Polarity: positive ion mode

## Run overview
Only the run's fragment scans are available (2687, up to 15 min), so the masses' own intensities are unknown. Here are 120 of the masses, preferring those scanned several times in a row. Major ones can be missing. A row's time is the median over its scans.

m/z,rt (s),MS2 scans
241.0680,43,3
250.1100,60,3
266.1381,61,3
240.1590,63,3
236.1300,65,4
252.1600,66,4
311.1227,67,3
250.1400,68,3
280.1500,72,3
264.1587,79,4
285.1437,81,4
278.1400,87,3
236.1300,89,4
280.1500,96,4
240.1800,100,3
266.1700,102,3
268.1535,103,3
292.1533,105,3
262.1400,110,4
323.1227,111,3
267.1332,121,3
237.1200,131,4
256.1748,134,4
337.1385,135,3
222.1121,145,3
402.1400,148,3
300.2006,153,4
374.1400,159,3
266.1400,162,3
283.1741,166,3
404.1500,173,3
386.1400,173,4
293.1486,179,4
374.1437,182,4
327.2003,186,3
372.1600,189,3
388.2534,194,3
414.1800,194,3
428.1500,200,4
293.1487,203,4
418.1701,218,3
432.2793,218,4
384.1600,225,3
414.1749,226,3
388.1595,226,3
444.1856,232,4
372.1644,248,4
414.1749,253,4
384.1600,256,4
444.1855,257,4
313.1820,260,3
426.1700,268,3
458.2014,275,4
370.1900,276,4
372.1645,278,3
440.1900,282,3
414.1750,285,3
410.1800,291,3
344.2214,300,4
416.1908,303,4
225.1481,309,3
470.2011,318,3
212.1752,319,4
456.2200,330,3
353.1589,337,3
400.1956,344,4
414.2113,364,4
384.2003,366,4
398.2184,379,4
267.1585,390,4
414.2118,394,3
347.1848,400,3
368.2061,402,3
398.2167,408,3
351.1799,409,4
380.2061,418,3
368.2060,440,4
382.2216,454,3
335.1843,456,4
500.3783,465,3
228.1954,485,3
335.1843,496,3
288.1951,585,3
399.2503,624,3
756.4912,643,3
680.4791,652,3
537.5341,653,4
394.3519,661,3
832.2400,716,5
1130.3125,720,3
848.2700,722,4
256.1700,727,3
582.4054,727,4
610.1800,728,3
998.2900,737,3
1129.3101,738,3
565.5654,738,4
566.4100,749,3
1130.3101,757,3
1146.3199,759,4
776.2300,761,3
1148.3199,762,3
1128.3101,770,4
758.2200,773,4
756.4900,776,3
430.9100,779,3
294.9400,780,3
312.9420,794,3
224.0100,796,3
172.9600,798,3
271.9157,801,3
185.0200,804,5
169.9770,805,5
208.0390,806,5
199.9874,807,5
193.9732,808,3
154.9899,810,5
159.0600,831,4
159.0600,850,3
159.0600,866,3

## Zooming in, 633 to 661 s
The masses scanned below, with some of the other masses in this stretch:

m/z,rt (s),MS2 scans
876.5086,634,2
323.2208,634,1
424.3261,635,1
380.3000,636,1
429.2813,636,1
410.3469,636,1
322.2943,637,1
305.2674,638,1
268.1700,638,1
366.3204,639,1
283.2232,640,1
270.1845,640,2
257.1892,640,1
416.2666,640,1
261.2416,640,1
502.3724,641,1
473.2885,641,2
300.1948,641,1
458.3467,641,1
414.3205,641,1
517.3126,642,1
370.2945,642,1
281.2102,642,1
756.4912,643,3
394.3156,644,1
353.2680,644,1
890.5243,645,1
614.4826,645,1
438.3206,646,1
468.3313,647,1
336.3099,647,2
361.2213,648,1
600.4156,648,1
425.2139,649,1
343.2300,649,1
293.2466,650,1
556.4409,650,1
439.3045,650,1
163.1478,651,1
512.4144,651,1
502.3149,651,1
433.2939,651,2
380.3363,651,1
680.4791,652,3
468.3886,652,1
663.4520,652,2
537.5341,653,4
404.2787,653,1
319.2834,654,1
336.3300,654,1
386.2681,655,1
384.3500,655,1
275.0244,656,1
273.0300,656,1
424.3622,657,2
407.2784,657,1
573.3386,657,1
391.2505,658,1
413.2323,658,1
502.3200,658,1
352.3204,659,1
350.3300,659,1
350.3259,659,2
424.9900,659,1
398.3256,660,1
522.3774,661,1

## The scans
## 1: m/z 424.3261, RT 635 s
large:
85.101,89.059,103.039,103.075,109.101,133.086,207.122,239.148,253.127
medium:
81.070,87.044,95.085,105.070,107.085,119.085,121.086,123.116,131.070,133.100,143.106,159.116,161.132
Likely formula C21H42O7 ([M+NH4]+, ion C21H46NO7+).
Peak assignments:
- 81.070 C6H9+
- 85.101 C6H13+
- 87.044 C4H7O2+
- 89.059 C4H9O2+
- 95.085 C7H11+
- 103.039 C4H7O3+
- 103.075 C5H11O2+
- 105.070 C8H9+
- 107.085 C8H11+
- 109.101 C8H13+
- 119.085 C9H11+
- 123.116 C9H15+
- 131.070 C6H11O3+
- 143.106 C8H15O2+
- 159.116 C12H15+
- 161.132 C12H17+
- 207.122 C9H19O5+
- 239.148 C10H23O6+ (C11H23NO lost)
- 253.127 C10H21O7+ (C11H25N lost)
Structure candidates for C21H42O7 [M+NH4]+, most likely first:
- 28% CCCCCCCCCCCOCCOCCOCCOCCOCC(=O)O
- 72% other

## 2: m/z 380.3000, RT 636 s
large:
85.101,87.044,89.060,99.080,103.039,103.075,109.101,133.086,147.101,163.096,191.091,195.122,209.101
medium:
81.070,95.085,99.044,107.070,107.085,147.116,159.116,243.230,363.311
Likely formula C19H38O6 ([M+NH4]+, ion C19H42NO6+).
Peak assignments:
- 81.070 C6H9+
- 85.101 C6H13+
- 87.044 C4H7O2+
- 89.060 C4H9O2+
- 95.085 C7H11+
- 99.044 C5H7O2+
- 99.080 C6H11O+
- 103.039 C4H7O3+
- 103.075 C5H11O2+
- 107.070 C4H11O3+
- 107.085 C8H11+
- 109.101 C8H13+
- 147.101 C7H15O3+
- 147.116 C11H15+
- 159.116 C12H15+
- 163.096 C7H15O4+
- 191.091 C8H15O5+
- 195.122 C8H19O5+ (C11H23NO lost)
- 209.101 C8H17O6+ (C11H25N lost)
- 243.230 C15H31O2+ (C4H11NO4 lost)
Structure candidates for C19H38O6 [M+NH4]+, most likely first:
- 11% 2-[2-[2-(2-undecoxyethoxy)ethoxy]ethoxy]acetic acid, CCCCCCCCCCCOCCOCCOCCOCC(=O)O
- 89% other

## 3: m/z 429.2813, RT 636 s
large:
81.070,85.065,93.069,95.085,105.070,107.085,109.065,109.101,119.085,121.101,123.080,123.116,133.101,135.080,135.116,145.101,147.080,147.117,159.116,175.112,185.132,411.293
Elutes with scan 1, and together they fit one molecule, C21H42O7, as [M+NH4]+ there and [M+Na]+ here. From this scan alone: Fragments with one fitting formula: 159.116 C12H15+, 147.117 C11H15+, 135.116 C10H15+, 135.080 C9H11O+, 123.116 C9H15+, 123.080 C8H11O+, 119.085 C9H11+, 109.101 C8H13+, 109.065 C7H9O+, 107.085 C8H11+, 105.070 C8H9+, 95.085 C7H11+, 93.069 C7H9+, 85.065 C5H9O+, 81.070 C6H9+.

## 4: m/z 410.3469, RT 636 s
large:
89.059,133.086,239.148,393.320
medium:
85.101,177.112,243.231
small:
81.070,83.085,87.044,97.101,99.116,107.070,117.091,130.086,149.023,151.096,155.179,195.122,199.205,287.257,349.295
[M+NH4]+ of C21H44O6; a weak lead is 2-[2-[2-[2-(2-undecoxyethoxy)ethoxy]ethoxy]ethoxy]ethanol, CCCCCCCCCCCOCCOCCOCCOCCOCCO or something close to it. Likely class: Organooxygen compounds.
Peak assignments:
- 85.101 C6H13+
- 151.096 C6H15O4+
- 239.148 C10H23O6+ (C11H25N lost)
- 393.320 C21H45O6+ (NH3 lost)

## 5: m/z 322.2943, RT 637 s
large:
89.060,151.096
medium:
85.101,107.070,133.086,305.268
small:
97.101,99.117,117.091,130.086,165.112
[M+NH4]+ of C17H36O4; a weak lead is 2-[2-(2-undecoxyethoxy)ethoxy]ethanol, CCCCCCCCCCCOCCOCCOCCO or something close to it.
Peak assignments:
- 85.101 C6H13+
- 107.070 C4H11O3+
- 151.096 C6H15O4+ (C11H25N lost)
- 305.268 C17H37O4+ (NH3 lost)

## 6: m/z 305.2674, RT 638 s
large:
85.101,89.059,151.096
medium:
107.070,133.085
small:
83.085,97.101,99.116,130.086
Elutes with scan 5, and together they fit one molecule, C17H36O4, as [M+NH4]+ there and [M+H]+ here. [M+H]+ of C17H36O4; probably 2-[2-(2-undecoxyethoxy)ethoxy]ethanol, CCCCCCCCCCCOCCOCCOCCO or a near isomer. Likely class: Organooxygen compounds.
Peak assignments:
- 85.101 C6H13+
- 107.070 C4H11O3+ (C13H26O lost)
- 151.096 C6H15O4+ (C11H22 lost)

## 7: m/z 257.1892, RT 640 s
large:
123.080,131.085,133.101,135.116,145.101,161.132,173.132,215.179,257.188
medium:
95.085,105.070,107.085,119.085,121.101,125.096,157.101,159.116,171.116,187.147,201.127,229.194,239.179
Ion formula C18H25O+; adduct and structure open.
Peak assignments:
- 95.085 C7H11+ (C11H14O lost)
- 105.070 C8H9+ (C10H16O lost)
- 107.085 C8H11+ (C10H14O lost)
- 119.085 C9H11+ (C9H14O lost)
- 123.080 C8H11O+ (C10H14 lost)
- 125.096 C8H13O+ (C10H12 lost)
- 131.085 C10H11+ (C8H14O lost)
- 135.116 C10H15+ (C8H10O lost)
- 157.101 C12H13+ (C6H12O lost)
- 159.116 C12H15+ (C6H10O lost)
- 161.132 C12H17+ (C6H8O lost)
- 171.116 C13H15+ (C5H10O lost)
- 173.132 C13H17+ (C5H8O lost)
- 187.147 C14H19+ (C4H6O lost)
- 201.127 C14H17O+ (C4H8 lost)
- 215.179 C16H23+ (C2H2O lost)
- 229.194 C17H25+ (CO lost)
- 239.179 C18H23+ (H2O lost)
- 257.188 precursor

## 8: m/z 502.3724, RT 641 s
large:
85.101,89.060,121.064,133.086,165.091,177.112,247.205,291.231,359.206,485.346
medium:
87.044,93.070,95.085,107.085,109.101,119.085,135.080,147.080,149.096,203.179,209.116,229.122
Likely formula C27H48O7 ([M+NH4]+, ion C27H52NO7+).
Peak assignments:
- 85.101 C6H13+
- 87.044 C4H7O2+
- 93.070 C7H9+
- 95.085 C7H11+
- 107.085 C8H11+
- 109.101 C8H13+
- 119.085 C9H11+
- 121.064 C8H9O+
- 135.080 C9H11O+
- 147.080 C10H11O+
- 149.096 C10H13O+
- 165.091 C10H13O2+
- 203.179 C15H23+
- 209.116 C12H17O3+
- 229.122 C15H17O2+
- 247.205 C17H27O+
- 359.206 C18H31O7+ (C9H21N lost)
- 485.346 C27H49O7+ (NH3 lost)
Structure candidates for C27H48O7 [M+NH4]+, most likely first:
- 21% CCCCCCC(C)(C)c1ccc(OCCOCCOCCOCCOCCOCCO)cc1
- 14% CCCCCCCCCc1ccc(OCCOCCOCCOCCOCCOCCO)cc1
- 65% other

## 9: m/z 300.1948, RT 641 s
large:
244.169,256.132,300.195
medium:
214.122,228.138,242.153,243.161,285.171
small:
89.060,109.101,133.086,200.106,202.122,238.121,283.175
Likely formula C19H25NO2 ([M+H]+, ion C19H26NO2+).
Peak assignments:
- 214.122 C14H16NO+ (C5H10O lost)
- 228.138 C15H18NO+ (C4H8O lost)
- 242.153 C16H20NO+ (C3H6O lost)
- 243.161 C16H21NO+•
- 244.169 C16H22NO+ (C3H4O lost)
- 256.132 C16H18NO2+ (C3H8 lost)
- 285.171 C18H23NO2+•
- 300.195 precursor

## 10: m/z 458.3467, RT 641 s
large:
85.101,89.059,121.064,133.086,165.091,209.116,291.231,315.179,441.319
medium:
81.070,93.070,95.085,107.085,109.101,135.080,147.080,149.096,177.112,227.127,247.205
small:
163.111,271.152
Likely formula C25H44O6 ([M+NH4]+, ion C25H48NO6+). Likely class: Benzene and substituted derivatives.
Peak assignments:
- 81.070 C6H9+
- 85.101 C6H13+
- 93.070 C7H9+
- 95.085 C7H11+
- 107.085 C8H11+
- 109.101 C8H13+
- 121.064 C8H9O+
- 135.080 C9H11O+
- 147.080 C10H11O+
- 149.096 C10H13O+
- 163.111 C11H15O+
- 165.091 C10H13O2+
- 209.116 C12H17O3+
- 227.127 C12H19O4+
- 247.205 C17H27O+
- 315.179 C16H27O6+ (C9H21N lost)
- 441.319 C25H45O6+ (NH3 lost)
Structure candidates for C25H44O6 [M+NH4]+, most likely first:
- 28% CCCCCCC(C)(C)c1ccc(OCCOCCOCCOCCOCCO)cc1
- 14% CCCCCCCCCc1ccc(OCCOCCOCCOCCOCCO)cc1
- 58% other

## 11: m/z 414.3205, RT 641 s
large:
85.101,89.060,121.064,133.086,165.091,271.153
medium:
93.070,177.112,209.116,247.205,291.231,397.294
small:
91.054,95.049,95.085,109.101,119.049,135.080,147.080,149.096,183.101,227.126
Likely formula C23H40O5 ([M+NH4]+, ion C23H44NO5+).
Peak assignments:
- 85.101 C6H13+
- 93.070 C7H9+
- 121.064 C8H9O+
- 147.080 C10H11O+
- 165.091 C10H13O2+
- 209.116 C12H17O3+
- 271.153 C14H23O5+ (C9H21N lost)
- 397.294 C23H41O5+ (NH3 lost)

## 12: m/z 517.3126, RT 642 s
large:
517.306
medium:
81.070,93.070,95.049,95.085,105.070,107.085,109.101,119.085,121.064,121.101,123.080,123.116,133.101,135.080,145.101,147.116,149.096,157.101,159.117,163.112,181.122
Fragments with one fitting formula: 163.112 C11H15O+, 159.117 C12H15+, 157.101 C12H13+, 149.096 C10H13O+, 147.116 C11H15+, 135.080 C9H11O+, 123.116 C9H15+, 123.080 C8H11O+, 121.064 C8H9O+, 119.085 C9H11+, 109.101 C8H13+, 107.085 C8H11+, 105.070 C8H9+, 95.085 C7H11+, 95.049 C6H7O+, 93.070 C7H9+, 81.070 C6H9+.

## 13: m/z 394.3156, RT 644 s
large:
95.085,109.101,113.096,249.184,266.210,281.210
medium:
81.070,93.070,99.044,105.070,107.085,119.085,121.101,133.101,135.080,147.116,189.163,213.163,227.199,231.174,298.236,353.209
Likely formula C20H40O6 ([M+NH4]+, ion C20H44NO6+). This scan alone may not settle the call.
Peak assignments:
- 81.070 C6H9+
- 93.070 C7H9+
- 95.085 C7H11+
- 99.044 C5H7O2+
- 105.070 C8H9+
- 107.085 C8H11+
- 109.101 C8H13+
- 113.096 C7H13O+
- 119.085 C9H11+
- 135.080 C9H11O+
- 147.116 C11H15+
- 189.163 C14H21+
- 213.163 C16H21+
- 281.210 C17H29O3+
- 298.236 C17H32NO3+
Structure candidates for C20H40O6 [M+NH4]+, most likely first:
- 22% 2-[2-[2-(2-hydroxyethoxy)ethoxy]ethoxy]ethyl dodecanoate, CCCCCCCCCCCC(=O)OCCOCCOCCOCCO
- 78% other

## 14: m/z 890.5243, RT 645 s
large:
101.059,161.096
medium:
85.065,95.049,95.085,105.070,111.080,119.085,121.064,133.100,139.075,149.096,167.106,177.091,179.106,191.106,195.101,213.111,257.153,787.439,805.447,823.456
Likely formula C48H72O14 ([M+NH4]+, ion C48H76NO14+).
Peak assignments:
- 85.065 C5H9O+
- 95.049 C6H7O+
- 95.085 C7H11+
- 101.059 C5H9O2+
- 105.070 C8H9+
- 111.080 C7H11O+
- 119.085 C9H11+
- 121.064 C8H9O+
- 139.075 C8H11O2+
- 149.096 C10H13O+
- 161.096 C11H13O+
- 167.106 C10H15O2+
- 177.091 C11H13O2+
- 179.106 C11H15O2+
- 191.106 C12H15O2+
- 195.101 C11H15O3+
- 213.111 C11H17O4+
- 257.153 C17H21O2+
- 787.439 C47H63O10+
- 805.447 C47H65O11+

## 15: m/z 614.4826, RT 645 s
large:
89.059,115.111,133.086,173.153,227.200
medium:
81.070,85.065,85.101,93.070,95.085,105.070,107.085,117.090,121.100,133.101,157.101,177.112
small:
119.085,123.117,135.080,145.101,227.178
Best ion formula, uncertain: C31H68NO10+. This scan alone may not settle the call.
Peak assignments:
- 81.070 C6H9+
- 85.065 C5H9O+
- 85.101 C6H13+
- 89.059 C4H9O2+
- 93.070 C7H9+
- 95.085 C7H11+
- 105.070 C8H9+
- 107.085 C8H11+
- 115.111 C7H15O+
- 117.090 C6H13O2+
- 119.085 C9H11+
- 123.117 C9H15+
- 135.080 C9H11O+
- 157.101 C12H13+
- 173.153 C10H21O2+
- 177.112 C8H17O4+
- 227.178 C17H23+
- 227.200 C14H27O2+
Structure candidates for C31H64O10 [M+NH4]+, most likely first:
- 11% CCCCCCCCCCCCCOCCOCCOCCOCCOCCOCCOCCOCCOCCO
- 3% CCCCCCCOCCOCCOCCOCCOCCOCCOCCOCCOCCOCCCCCC
- 86% other

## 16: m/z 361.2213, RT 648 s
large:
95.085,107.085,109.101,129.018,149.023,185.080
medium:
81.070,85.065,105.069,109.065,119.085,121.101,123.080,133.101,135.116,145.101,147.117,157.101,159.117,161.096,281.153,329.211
Likely formula C18H32O7 ([M+H]+, ion C18H33O7+).
Peak assignments:
- 81.070 C6H9+
- 85.065 C5H9O+
- 95.085 C7H11+
- 105.069 C8H9+
- 107.085 C8H11+
- 109.065 C7H9O+
- 109.101 C8H13+
- 119.085 C9H11+
- 123.080 C8H11O+
- 129.018 C5H5O4+
- 135.116 C10H15+
- 147.117 C11H15+
- 149.023 C8H5O3+
- 157.101 C12H13+
- 159.117 C12H15+
- 161.096 C11H13O+
- 185.080 C9H13O4+ (C9H20O3 lost)

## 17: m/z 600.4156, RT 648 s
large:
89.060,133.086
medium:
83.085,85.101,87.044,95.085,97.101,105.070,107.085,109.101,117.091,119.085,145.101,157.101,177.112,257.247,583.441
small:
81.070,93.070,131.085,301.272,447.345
Fragments with one fitting formula: 157.101 C12H13+, 119.085 C9H11+, 117.091 C6H13O2+, 109.101 C8H13+, 107.085 C8H11+, 105.070 C8H9+, 97.101 C7H13+, 95.085 C7H11+, 89.060 C4H9O2+, 87.044 C4H7O2+, 85.101 C6H13+, 83.085 C6H11+. Often a marker: 89.060 (polyethylene glycol unit); isomers are possible.

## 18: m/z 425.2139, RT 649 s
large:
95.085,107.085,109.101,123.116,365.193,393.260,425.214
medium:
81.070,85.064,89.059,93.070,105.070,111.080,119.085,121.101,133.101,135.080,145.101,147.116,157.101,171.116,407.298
Best ion formula, uncertain: C20H34NaO8+. This scan alone may not settle the call.
Peak assignments:
- 81.070 C6H9+
- 85.064 C5H9O+
- 89.059 C4H9O2+
- 93.070 C7H9+
- 95.085 C7H11+
- 105.070 C8H9+
- 107.085 C8H11+
- 109.101 C8H13+
- 111.080 C7H11O+
- 119.085 C9H11+
- 123.116 C9H15+
- 135.080 C9H11O+
- 147.116 C11H15+
- 157.101 C12H13+
- 171.116 C13H15+
- 365.193 C18H30NaO6+ (C2H4O2 lost)
- 425.214 precursor

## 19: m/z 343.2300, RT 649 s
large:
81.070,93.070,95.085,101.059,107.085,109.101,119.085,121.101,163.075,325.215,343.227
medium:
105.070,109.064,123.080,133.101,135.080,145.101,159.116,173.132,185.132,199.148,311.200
Fragments with one fitting formula: 135.080 C9H11O+, 123.080 C8H11O+, 119.085 C9H11+, 109.101 C8H13+, 109.064 C7H9O+, 107.085 C8H11+, 105.070 C8H9+, 101.059 C5H9O2+, 95.085 C7H11+, 93.070 C7H9+, 81.070 C6H9+.

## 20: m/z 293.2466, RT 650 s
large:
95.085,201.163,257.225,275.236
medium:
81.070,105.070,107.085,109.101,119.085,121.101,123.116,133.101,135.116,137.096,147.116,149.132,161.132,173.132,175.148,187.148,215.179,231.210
Likely formula C19H32O2 ([M+H]+, ion C19H33O2+).
Peak assignments:
- 81.070 C6H9+
- 95.085 C7H11+ (C12H22O2 lost)
- 105.070 C8H9+ (C11H24O2 lost)
- 107.085 C8H11+ (C11H22O2 lost)
- 109.101 C8H13+ (C11H20O2 lost)
- 119.085 C9H11+ (C10H22O2 lost)
- 123.116 C9H15+ (C10H18O2 lost)
- 135.116 C10H15+ (C9H18O2 lost)
- 137.096 C9H13O+ (C10H20O lost)
- 147.116 C11H15+ (C8H18O2 lost)
- 149.132 C11H17+ (C8H16O2 lost)
- 161.132 C12H17+ (C7H16O2 lost)
- 175.148 C13H19+ (C6H14O2 lost)
- 215.179 C16H23+
- 231.210 C17H27+ (C2H6O2 lost)
- 257.225 C19H29+ (2 H2O lost)
- 275.236 C19H31O+ (H2O lost)

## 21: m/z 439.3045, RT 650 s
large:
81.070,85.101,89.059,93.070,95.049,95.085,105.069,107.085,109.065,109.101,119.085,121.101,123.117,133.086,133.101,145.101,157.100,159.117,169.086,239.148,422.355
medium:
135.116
Likely formula C25H42O6 ([M+H]+, ion C25H43O6+).
Peak assignments:
- 81.070 C6H9+
- 85.101 C6H13+
- 93.070 C7H9+
- 95.049 C6H7O+
- 95.085 C7H11+
- 105.069 C8H9+
- 107.085 C8H11+
- 109.065 C7H9O+
- 109.101 C8H13+
- 119.085 C9H11+
- 123.117 C9H15+
- 135.116 C10H15+
- 157.100 C12H13+
- 159.117 C12H15+
- 169.086 C9H13O3+
- 239.148 C10H23O6+

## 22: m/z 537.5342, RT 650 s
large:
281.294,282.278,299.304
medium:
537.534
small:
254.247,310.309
[M+H]+ of C34H68N2O2; probably N-[2-(hexadecanoylamino)ethyl]hexadecanamide, CCCCCCCCCCCCCCCC(=O)NCCNC(=O)CCCCCCCCCCCCCCC or a near isomer.
Peak assignments:
- 281.294 C18H37N2+
- 282.278 C18H36NO+
- 299.304 C18H39N2O+
- 537.534 precursor

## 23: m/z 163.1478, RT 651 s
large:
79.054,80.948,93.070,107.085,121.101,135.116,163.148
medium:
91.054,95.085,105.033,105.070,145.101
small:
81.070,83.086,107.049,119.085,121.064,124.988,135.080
Ion formula C12H19+; adduct and structure open.
Peak assignments:
- 79.054 C6H7+ (C6H12 lost)
- 81.070 C6H9+ (C6H10 lost)
- 91.054 C7H7+ (C5H12 lost)
- 93.070 C7H9+ (C5H10 lost)
- 95.085 C7H11+ (C5H8 lost)
- 105.070 C8H9+ (C4H10 lost)
- 107.085 C8H11+ (C4H8 lost)
- 135.116 C10H15+ (C2H4 lost)
- 163.148 precursor

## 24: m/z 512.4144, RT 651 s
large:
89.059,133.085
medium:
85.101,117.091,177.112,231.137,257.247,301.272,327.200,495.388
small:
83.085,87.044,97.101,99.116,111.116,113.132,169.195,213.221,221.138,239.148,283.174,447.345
[M+NH4]+ of C26H54O8; probably Dodecylheptaglycol, CCCCCCCCCCCCOCCOCCOCCOCCOCCOCCOCCO or a near isomer.
Peak assignments:
- 85.101 C6H13+
- 89.059 C4H9O2+
- 97.101 C7H13+
- 117.091 C6H13O2+
- 177.112 C8H17O4+
- 231.137 C15H19O2+
- 257.247 C16H33O2+
- 327.200 C14H31O8+ (C12H27N lost)
- 495.388 C26H55O8+ (NH3 lost)

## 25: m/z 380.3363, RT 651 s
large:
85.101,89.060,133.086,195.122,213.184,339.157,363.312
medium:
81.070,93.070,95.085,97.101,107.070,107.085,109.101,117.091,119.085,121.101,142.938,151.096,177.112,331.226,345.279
[M+NH4]+ of C20H42O5; probably 3,6,9,12-Tetraoxatetracosan-1-ol, CCCCCCCCCCCCOCCOCCOCCOCCO or a near isomer.
Peak assignments:
- 81.070 C6H9+
- 85.101 C6H13+
- 93.070 C7H9+
- 95.085 C7H11+
- 97.101 C7H13+
- 107.070 C4H11O3+
- 107.085 C8H11+
- 109.101 C8H13+
- 117.091 C6H13O2+
- 119.085 C9H11+
- 151.096 C6H15O4+
- 195.122 C8H19O5+ (C12H27N lost)

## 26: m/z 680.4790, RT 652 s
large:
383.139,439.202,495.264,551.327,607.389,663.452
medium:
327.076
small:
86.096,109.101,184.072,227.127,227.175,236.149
Tentatively Tris(2,4-di-tert-butylphenyl)phosphate, CC(C)(C)c1ccc(OP(=O)(Oc2ccc(C(C)(C)C)cc2C(C)(C)C)Oc2ccc(C(C)(C)C)cc2C(C)(C)C)c(C(C)(C)C)c1 (C42H63O4P, [M+NH4]+).
Peak assignments:
- 327.076 C18H16O4P+
- 383.139 C22H24O4P+
- 439.202 C26H32O4P+
- 495.264 C30H40O4P+ (C12H27N lost)
- 551.327 C34H48O4P+ (C8H19N lost)
- 607.389 C38H56O4P+ (C4H11N lost)
- 663.452 C42H64O4P+ (NH3 lost)
Structure candidates for C42H63O4P [M+NH4]+, most likely first:
- 53% Tris(2,4-di-tert-butylphenyl)phosphate, CC(C)(C)c1ccc(OP(=O)(Oc2ccc(C(C)(C)C)cc2C(C)(C)C)Oc2ccc(C(C)(C)C)cc2C(C)(C)C)c(C(C)(C)C)c1
- 47% other

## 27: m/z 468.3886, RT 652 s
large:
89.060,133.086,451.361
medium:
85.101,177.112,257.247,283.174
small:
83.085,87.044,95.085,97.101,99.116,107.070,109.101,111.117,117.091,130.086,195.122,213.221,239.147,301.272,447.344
Likely formula C24H50O7 ([M+NH4]+, ion C24H54NO7+). Likely class: Organooxygen compounds.
Peak assignments:
- 85.101 C6H13+
- 97.101 C7H13+
- 257.247 C16H33O2+
- 283.174 C12H27O7+ (C12H27N lost)
- 451.361 C24H51O7+ (NH3 lost)
Structure candidates for C24H50O7 [M+NH4]+, most likely first:
- 38% Hexaethylene glycol monododecyl ether, CCCCCCCCCCCCOCCOCCOCCOCCOCCOCCO
- 5% CCCCCCCCCCC(C)OCCOCCOCCOCCOCCOCCO (in silico)
- 57% other

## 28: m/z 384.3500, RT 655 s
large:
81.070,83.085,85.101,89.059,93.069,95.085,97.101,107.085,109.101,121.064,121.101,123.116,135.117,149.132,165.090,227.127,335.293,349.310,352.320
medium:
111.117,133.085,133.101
Fragments with one fitting formula: 149.132 C11H17+, 135.117 C10H15+, 123.116 C9H15+, 121.064 C8H9O+, 111.117 C8H15+, 109.101 C8H13+, 107.085 C8H11+, 97.101 C7H13+, 95.085 C7H11+, 93.069 C7H9+, 89.059 C4H9O2+, 85.101 C6H13+, 83.085 C6H11+, 81.070 C6H9+. Often a marker: 89.059 (polyethylene glycol unit); isomers are possible.

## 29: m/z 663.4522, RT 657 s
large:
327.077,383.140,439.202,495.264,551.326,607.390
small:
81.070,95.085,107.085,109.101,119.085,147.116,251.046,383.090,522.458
Appears at about the same time as scan 26, and together they fit one molecule, C42H63O4P, as [M+NH4]+ there and [M+H]+ here. Level 2: Tris(2,4-di-tert-butylphenyl)phosphate | C42H63O4P | [M+H]+ | CC(C)(C)c1ccc(OP(=O)(Oc2ccc(C(C)(C)C)cc2C(C)(C)C)Oc2ccc(C(C)(C)C)cc2C(C)(C)C)c(C(C)(C)C)c1 A positional isomer or stereoisomer could give the same spectrum.
Peak assignments:
- 383.140 C22H24O4P+
- 439.202 C26H32O4P+
- 495.264 C30H40O4P+ (C12H24 lost)
- 551.326 C34H48O4P+ (C8H16 lost)
- 607.390 C38H56O4P+ (C4H8 lost)

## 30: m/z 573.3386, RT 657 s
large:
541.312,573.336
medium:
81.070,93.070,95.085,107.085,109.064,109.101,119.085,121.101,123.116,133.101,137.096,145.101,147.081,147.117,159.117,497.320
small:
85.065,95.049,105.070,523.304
Likely formula C31H50O8 ([M+Na]+, ion C31H50NaO8+).
Peak assignments:
- 81.070 C6H9+
- 85.065 C5H9O+
- 93.070 C7H9+
- 95.049 C6H7O+
- 95.085 C7H11+
- 105.070 C8H9+
- 107.085 C8H11+
- 109.064 C7H9O+
- 109.101 C8H13+
- 119.085 C9H11+
- 123.116 C9H15+
- 137.096 C9H13O+
- 147.081 C10H11O+
- 147.117 C11H15+
- 159.117 C12H15+
- 541.312 C30H46NaO7+ (CH4O lost)
- 573.336 precursor

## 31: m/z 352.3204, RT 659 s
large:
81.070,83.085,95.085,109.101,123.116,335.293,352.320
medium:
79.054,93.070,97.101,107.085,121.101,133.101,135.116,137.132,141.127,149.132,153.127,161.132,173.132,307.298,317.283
Ion formula C22H42NO2+; adduct and structure open.
Peak assignments:
- 79.054 C6H7+
- 81.070 C6H9+
- 83.085 C6H11+
- 93.070 C7H9+
- 95.085 C7H11+
- 97.101 C7H13+
- 107.085 C8H11+
- 109.101 C8H13+
- 123.116 C9H15+
- 135.116 C10H15+
- 137.132 C10H17+
- 141.127 C9H17O+
- 149.132 C11H17+
- 153.127 C10H17O+ (C12H25NO lost)
- 161.132 C12H17+
- 173.132 C13H17+
- 307.298 C21H39O+ (CH3NO lost)
- 317.283 C22H37O+ (H2O + NH3 lost)
- 335.293 C22H39O2+ (NH3 lost)
- 352.320 precursor

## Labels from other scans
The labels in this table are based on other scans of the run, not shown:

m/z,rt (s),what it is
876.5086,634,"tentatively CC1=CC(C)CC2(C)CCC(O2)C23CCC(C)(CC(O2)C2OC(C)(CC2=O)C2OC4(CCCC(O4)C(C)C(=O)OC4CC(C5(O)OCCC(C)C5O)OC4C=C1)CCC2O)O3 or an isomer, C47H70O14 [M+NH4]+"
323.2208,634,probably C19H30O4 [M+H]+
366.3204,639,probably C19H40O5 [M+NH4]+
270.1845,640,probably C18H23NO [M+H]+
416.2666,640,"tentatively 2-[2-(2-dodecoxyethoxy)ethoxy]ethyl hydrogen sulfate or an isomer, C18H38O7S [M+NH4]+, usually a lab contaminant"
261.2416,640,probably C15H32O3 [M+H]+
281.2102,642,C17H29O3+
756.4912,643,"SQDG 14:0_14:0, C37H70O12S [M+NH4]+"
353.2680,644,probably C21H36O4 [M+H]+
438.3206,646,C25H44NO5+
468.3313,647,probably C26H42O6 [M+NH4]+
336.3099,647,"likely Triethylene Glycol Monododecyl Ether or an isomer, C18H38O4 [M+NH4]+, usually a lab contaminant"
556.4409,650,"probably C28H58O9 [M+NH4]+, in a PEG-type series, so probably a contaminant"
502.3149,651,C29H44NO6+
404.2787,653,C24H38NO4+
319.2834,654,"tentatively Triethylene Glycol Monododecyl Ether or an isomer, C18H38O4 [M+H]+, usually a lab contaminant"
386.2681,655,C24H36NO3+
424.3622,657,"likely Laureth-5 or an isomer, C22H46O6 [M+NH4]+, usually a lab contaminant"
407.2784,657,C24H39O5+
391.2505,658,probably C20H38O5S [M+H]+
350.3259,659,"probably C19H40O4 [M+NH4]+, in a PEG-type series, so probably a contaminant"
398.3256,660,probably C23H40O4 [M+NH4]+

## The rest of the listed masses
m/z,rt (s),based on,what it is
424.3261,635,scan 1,probably C21H42O7 [M+NH4]+
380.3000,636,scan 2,probably C19H38O6 [M+NH4]+
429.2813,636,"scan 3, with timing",probably [M+Na]+ of the molecule that gives 424.3261 (C21H42O7)
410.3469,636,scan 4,"tentatively 2-[2-[2-[2-(2-undecoxyethoxy)ethoxy]ethoxy]ethoxy]ethanol or an isomer, C21H44O6 [M+NH4]+, usually a lab contaminant"
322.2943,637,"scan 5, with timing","probably [M+NH4]+ of the molecule that gives 305.2674 (likely 2-[2-(2-undecoxyethoxy)ethoxy]ethanol or an isomer), usually a lab contaminant"
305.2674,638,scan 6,"likely 2-[2-(2-undecoxyethoxy)ethoxy]ethanol or an isomer, C17H36O4 [M+H]+, usually a lab contaminant"
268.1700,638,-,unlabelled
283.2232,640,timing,probably [M+Na]+ of the molecule that gives 261.2416 (C15H32O3)
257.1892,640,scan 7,C18H25O+
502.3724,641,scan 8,probably C27H48O7 [M+NH4]+
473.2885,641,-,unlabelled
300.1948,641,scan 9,probably C19H25NO2 [M+H]+
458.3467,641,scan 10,probably C25H44O6 [M+NH4]+
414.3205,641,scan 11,probably C23H40O5 [M+NH4]+
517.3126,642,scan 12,unlabelled
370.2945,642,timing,probably [M+NH4]+ of the molecule that gives 353.2680 (C21H36O4)
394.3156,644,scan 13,probably C20H40O6 [M+NH4]+
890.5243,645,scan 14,probably C48H72O14 [M+NH4]+
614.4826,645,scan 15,tentatively C31H68NO10+
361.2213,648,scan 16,probably C18H32O7 [M+H]+
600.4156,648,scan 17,unlabelled
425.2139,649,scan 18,tentatively C20H34NaO8+
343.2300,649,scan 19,unlabelled
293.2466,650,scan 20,probably C19H32O2 [M+H]+
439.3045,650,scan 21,probably C25H42O6 [M+H]+
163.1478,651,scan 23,C12H19+
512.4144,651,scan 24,"likely Dodecylheptaglycol or an isomer, C26H54O8 [M+NH4]+, usually a lab contaminant"
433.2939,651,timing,probably [M+H-H2O]+ of the molecule that gives 468.3313 (C26H42O6)
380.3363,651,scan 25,"likely 3,6,9,12-Tetraoxatetracosan-1-ol or an isomer, C20H42O5 [M+NH4]+, usually a lab contaminant"
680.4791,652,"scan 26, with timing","probably [M+NH4]+ of the molecule that gives 663.4520 (putatively Tris(2,4-di-tert-butylphenyl)phosphate), usually a lab contaminant"
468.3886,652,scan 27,"probably C24H50O7 [M+NH4]+, in a PEG-type series, so probably a contaminant"
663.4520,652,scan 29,"putatively Tris(2,4-di-tert-butylphenyl)phosphate, C42H63O4P [M+H]+, usually a lab contaminant"
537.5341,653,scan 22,"likely N-[2-(hexadecanoylamino)ethyl]hexadecanamide or an isomer, C34H68N2O2 [M+H]+, usually a lab contaminant"
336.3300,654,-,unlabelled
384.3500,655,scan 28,unlabelled
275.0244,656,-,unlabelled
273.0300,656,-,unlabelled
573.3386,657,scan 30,probably C31H50O8 [M+Na]+
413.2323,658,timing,probably [M+Na]+ of the molecule that gives 391.2505 (C20H38O5S)
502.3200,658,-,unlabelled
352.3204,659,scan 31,C22H42NO2+
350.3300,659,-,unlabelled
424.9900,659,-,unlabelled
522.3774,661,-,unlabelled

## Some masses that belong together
- At 635 s, 2 masses probably come from one molecule, C21H42O7: 424.3261 [M+NH4]+ and 429.2813 [M+Na]+.
- At 638 s, 2 masses probably come from one molecule, likely 2-[2-(2-undecoxyethoxy)ethoxy]ethanol or an isomer (C17H36O4), usually a lab contaminant: 305.2674 [M+H]+ and 322.2943 [M+NH4]+.
- At 640 s, 2 masses probably come from one molecule, C15H32O3: 261.2416 [M+H]+ and 283.2232 [M+Na]+.
- At 644 s, 2 masses probably come from one molecule, C21H36O4: 353.2680 [M+H]+ and 370.2945 [M+NH4]+.
- At 647 s, 2 masses probably come from one molecule, C26H42O6: 468.3313 [M+NH4]+ and 433.2939 [M+H-H2O]+.
- At 652 s, 2 masses probably come from one molecule, putatively Tris(2,4-di-tert-butylphenyl)phosphate (C42H63O4P), usually a lab contaminant: 663.4520 [M+H]+ and 680.4791 [M+NH4]+.
- At 658 s, 2 masses probably come from one molecule, C20H38O5S: 391.2505 [M+H]+ and 413.2323 [M+Na]+.